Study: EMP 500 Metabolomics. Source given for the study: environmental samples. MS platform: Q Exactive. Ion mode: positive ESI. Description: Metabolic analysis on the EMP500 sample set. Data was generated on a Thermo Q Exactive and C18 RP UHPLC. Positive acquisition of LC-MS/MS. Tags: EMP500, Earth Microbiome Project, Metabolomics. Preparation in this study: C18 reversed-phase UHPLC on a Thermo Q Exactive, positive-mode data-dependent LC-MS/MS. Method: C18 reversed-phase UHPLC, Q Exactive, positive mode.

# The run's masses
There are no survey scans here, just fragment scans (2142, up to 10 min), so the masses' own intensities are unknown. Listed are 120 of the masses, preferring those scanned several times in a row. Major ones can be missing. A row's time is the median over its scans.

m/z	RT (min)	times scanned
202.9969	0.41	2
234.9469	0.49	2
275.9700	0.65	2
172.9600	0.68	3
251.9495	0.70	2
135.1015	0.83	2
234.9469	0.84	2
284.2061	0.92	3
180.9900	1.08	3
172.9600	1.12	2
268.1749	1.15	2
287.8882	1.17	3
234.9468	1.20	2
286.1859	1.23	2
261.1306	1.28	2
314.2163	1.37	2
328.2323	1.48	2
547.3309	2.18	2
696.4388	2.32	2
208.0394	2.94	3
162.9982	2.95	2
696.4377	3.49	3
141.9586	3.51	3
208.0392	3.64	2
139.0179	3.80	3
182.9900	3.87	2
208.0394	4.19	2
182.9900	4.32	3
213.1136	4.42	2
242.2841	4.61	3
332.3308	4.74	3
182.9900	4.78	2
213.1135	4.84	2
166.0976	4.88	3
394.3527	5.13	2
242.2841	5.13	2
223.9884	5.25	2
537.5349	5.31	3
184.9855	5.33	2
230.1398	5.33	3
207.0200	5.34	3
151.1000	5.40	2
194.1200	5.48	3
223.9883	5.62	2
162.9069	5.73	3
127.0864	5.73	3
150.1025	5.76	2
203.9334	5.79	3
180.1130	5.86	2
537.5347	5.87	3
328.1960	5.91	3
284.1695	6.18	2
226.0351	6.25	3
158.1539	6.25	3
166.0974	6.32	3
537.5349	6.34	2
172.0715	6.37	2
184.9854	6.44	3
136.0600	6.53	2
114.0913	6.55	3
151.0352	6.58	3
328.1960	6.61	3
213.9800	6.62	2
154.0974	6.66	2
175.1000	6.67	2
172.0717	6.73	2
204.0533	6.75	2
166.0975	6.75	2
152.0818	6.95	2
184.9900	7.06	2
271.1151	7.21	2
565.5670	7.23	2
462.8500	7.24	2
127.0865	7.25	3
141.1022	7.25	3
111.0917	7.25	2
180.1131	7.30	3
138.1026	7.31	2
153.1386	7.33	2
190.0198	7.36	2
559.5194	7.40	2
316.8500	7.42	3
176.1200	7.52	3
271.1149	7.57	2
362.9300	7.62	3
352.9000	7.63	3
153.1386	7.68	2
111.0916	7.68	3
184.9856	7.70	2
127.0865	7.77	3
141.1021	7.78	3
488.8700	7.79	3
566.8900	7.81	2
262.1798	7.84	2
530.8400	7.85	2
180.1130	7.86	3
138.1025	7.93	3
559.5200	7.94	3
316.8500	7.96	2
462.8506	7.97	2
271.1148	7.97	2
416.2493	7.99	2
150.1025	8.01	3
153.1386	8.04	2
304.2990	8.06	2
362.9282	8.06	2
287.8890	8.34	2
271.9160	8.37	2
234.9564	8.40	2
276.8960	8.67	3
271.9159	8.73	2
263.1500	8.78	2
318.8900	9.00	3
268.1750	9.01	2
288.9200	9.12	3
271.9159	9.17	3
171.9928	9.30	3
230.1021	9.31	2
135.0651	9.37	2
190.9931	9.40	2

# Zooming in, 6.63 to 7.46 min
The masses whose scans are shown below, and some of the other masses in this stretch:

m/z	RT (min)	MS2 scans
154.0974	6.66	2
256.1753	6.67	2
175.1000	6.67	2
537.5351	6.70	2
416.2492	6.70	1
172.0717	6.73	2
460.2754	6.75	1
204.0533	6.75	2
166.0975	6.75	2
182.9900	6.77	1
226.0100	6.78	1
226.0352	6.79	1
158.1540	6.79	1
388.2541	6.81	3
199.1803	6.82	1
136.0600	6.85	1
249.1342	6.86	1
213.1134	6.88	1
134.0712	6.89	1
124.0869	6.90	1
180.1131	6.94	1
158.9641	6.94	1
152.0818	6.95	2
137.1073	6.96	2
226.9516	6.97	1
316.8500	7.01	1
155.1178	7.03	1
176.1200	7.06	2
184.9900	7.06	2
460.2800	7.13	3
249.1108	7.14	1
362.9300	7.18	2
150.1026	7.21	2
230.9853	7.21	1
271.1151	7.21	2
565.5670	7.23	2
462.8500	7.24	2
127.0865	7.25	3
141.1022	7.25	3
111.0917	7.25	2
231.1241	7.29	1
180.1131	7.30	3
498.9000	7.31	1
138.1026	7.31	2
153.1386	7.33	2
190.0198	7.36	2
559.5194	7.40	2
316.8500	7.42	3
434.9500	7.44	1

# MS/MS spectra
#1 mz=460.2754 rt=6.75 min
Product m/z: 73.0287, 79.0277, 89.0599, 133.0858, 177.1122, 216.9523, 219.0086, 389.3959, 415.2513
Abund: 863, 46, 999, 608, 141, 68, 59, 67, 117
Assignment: C19H42NO11+; most likely C19H38O11 as [M+NH4]+. No structure assigned. Confidence 0.96. Class: Carboxylic acids and derivatives.
Ranked candidates for C19H38O11 [M+NH4]+:
- O=COCCOCCOCCOCCOCCOCCOCCOCCOCCO (in silico), p=0.21
- not listed, p=0.79

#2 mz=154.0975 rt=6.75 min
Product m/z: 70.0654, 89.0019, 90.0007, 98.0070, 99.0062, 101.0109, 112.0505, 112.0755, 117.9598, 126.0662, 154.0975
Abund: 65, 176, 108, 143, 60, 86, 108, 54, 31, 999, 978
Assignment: Composition C7H12N3O+; not identified further. Confidence 1.00.

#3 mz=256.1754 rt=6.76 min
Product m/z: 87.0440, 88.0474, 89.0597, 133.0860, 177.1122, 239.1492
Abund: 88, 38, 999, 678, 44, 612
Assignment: Best structure, with high confidence: pentaethylene glycol, OCCOCCOCCOCCOCCO (C10H22O6, [M+NH4]+). Confidence 0.91. Class: Organooxygen compounds.
Ranked candidates for C10H22O6 [M+NH4]+:
- pentaethylene glycol, OCCOCCOCCOCCOCCO, p=0.91
- not listed, p=0.09

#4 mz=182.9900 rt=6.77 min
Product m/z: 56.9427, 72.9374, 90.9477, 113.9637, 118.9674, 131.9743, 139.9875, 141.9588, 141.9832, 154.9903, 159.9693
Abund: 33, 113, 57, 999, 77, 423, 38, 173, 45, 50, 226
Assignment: Likely inorganic or metal-containing ion. Confidence 0.80.

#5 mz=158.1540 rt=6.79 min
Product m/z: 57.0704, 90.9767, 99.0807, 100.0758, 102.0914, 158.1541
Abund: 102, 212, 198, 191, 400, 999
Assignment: Composition C9H20NO+; not identified further. Possibly formed in the source. Confidence 0.98.

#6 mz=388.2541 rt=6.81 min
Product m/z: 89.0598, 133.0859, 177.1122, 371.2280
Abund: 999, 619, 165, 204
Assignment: Best structure, with high confidence: Octaethylene glycol, OCCOCCOCCOCCOCCOCCOCCOCCO (C16H34O9, [M+NH4]+). Confidence 0.91. Class: Organooxygen compounds.
Ranked candidates for C16H34O9 [M+NH4]+:
- Octaethylene glycol, OCCOCCOCCOCCOCCOCCOCCOCCO, p=0.91
- not listed, p=0.09

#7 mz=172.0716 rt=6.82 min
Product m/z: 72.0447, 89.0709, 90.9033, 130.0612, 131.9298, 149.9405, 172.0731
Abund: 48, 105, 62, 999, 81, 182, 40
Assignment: C6H10N3O3+; most likely C6H9N3O3 as [M+H]+. No structure assigned. Confidence 0.89.

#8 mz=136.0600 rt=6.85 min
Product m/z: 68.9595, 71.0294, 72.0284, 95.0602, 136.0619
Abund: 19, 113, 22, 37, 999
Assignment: Best ion formula, uncertain: C4H10NO4+. This scan alone may not settle the call.

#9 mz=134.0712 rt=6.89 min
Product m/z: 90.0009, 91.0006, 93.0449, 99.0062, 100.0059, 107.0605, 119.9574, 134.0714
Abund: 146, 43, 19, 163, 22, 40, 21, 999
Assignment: Best ion formula, uncertain: C7H8N3+. The call may need more than this one scan.

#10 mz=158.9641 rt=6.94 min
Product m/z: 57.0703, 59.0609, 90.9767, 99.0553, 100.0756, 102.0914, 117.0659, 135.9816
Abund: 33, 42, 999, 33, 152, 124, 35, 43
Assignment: Likely salt cluster ion. This scan alone may not settle the call. Confidence 0.78.

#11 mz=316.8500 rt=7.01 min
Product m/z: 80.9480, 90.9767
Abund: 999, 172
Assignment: Likely inorganic or metal-containing ion. Confidence 0.80.

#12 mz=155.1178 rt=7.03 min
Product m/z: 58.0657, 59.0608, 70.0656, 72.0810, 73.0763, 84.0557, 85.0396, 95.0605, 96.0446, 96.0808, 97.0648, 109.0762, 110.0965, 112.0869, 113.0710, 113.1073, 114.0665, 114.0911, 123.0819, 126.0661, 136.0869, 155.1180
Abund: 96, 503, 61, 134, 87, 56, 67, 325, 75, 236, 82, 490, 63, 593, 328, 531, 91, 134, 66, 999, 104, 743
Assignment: C8H15N2O+; most likely C8H14N2O as [M+H]+. No structure assigned. Confidence 0.77.

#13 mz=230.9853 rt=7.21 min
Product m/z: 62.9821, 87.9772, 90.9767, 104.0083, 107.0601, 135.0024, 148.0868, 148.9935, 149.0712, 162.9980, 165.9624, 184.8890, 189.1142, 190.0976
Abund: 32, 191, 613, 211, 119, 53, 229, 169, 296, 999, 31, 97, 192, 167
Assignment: No annotation.

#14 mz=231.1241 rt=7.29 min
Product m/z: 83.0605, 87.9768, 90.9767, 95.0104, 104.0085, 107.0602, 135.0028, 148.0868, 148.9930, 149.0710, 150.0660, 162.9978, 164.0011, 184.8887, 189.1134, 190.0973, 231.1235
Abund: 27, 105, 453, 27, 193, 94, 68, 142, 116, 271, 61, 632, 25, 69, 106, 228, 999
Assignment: Composition C12H15N4O+; not identified further. This scan alone may not settle the call.

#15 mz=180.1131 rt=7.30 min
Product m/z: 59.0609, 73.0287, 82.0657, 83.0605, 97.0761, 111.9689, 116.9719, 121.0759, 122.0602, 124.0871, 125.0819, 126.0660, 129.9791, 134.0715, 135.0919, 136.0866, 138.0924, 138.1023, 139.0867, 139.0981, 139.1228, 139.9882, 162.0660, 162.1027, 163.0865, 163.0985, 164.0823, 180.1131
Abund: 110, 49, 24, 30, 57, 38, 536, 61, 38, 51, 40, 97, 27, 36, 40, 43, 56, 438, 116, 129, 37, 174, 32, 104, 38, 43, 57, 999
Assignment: C9H14N3O+; most likely C9H13N3O as [M+H]+. No structure assigned. Confidence 0.73.

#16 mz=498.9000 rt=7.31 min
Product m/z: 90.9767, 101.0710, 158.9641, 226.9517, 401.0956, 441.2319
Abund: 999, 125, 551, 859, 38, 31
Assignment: Likely salt cluster ion. Confidence 0.96.

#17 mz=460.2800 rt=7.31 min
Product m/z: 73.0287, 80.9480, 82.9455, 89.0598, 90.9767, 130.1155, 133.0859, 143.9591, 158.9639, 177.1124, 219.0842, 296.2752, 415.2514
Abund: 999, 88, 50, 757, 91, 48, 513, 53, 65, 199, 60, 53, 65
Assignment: Ranked ion formulas (unconfirmed): C21H44NNaO6P+ 0.49; C25H38N3O5+ 0.19. By mass alone: 89.0598 C4H9O2+, 73.0287 C3H5O2+. Often a marker: 89.0598 (polyethylene glycol unit); isomers are possible.

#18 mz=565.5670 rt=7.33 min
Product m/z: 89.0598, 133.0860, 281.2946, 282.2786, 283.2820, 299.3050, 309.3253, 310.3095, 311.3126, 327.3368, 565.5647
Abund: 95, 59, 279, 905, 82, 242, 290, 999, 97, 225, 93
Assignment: [M+H]+ of C36H72N2O2; probably N-[2-(hexadecanoylamino)ethyl]octadecanamide, CCCCCCCCCCCCCCCCCC(=O)NCCNC(=O)CCCCCCCCCCCCCCC or a near isomer. Confidence 0.73. Class: Fatty Acyls.

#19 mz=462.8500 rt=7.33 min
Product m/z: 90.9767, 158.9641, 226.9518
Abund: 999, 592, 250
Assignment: Probably not a sample metabolite as such: salt cluster ion, C4H8O10Cl2Na6K+. Confidence 0.87.

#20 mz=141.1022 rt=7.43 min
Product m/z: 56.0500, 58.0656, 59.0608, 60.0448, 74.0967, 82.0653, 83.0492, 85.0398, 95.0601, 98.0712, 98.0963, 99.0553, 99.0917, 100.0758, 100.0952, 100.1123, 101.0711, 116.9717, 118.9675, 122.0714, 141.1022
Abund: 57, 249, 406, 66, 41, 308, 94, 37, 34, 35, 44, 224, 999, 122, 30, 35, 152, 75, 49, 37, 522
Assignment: C7H13N2O+; most likely C7H12N2O as [M+H]+. No structure assigned. Confidence 0.83.

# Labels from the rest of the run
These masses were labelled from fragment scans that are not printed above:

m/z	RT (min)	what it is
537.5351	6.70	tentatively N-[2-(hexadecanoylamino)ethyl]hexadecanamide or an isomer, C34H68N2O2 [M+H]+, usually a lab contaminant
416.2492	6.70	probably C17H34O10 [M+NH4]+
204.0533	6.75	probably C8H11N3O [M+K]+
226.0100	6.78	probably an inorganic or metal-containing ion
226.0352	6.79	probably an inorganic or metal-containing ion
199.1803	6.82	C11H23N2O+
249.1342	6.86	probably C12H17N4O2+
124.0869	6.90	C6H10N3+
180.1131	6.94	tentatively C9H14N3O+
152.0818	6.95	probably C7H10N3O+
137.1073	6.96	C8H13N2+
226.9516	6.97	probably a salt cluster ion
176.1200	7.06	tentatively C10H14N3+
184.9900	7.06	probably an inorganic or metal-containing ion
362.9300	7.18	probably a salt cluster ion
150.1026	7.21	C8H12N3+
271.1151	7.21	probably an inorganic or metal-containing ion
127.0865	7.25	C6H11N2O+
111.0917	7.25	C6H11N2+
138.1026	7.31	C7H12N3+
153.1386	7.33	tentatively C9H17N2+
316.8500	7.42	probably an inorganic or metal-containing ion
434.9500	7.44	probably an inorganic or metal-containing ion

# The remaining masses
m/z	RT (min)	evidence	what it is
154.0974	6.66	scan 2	C7H12N3O+
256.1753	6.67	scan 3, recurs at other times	pentaethylene glycol, C10H22O6 [M+NH4]+, usually a lab contaminant (perhaps background, or a peak's tail)
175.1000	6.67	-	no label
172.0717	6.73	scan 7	probably C6H9N3O3 [M+H]+
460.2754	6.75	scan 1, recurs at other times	probably C19H38O11 [M+NH4]+ (perhaps background, or a peak's tail)
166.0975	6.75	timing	probably [M+H]+ of the molecule that gives 204.0533 (C8H11N3O)
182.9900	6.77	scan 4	probably an inorganic or metal-containing ion
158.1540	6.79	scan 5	C9H20NO+
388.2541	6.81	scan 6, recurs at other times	Octaethylene glycol, C16H34O9 [M+NH4]+, usually a lab contaminant (perhaps background, or a peak's tail)
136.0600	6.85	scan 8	tentatively C4H10NO4+
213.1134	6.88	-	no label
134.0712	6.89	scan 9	tentatively C7H8N3+
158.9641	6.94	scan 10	probably a salt cluster ion
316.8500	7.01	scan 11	probably an inorganic or metal-containing ion
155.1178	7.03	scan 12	probably C8H14N2O [M+H]+
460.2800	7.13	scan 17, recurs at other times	no label (perhaps background, or a peak's tail)
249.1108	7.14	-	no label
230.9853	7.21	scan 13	no label
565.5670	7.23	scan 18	likely N-[2-(hexadecanoylamino)ethyl]octadecanamide or an isomer, C36H72N2O2 [M+H]+, usually a lab contaminant
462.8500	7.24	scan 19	probably a salt cluster ion
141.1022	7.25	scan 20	probably C7H12N2O [M+H]+
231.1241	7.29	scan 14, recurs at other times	probably C12H15N4O+ (perhaps background, or a peak's tail)
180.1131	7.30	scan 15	probably C9H13N3O [M+H]+
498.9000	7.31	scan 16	probably a salt cluster ion
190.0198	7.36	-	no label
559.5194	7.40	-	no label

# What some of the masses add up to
- At 6.75 min, 2 masses probably come from one molecule, C8H11N3O: 204.0533 [M+K]+ and 166.0975 [M+H]+.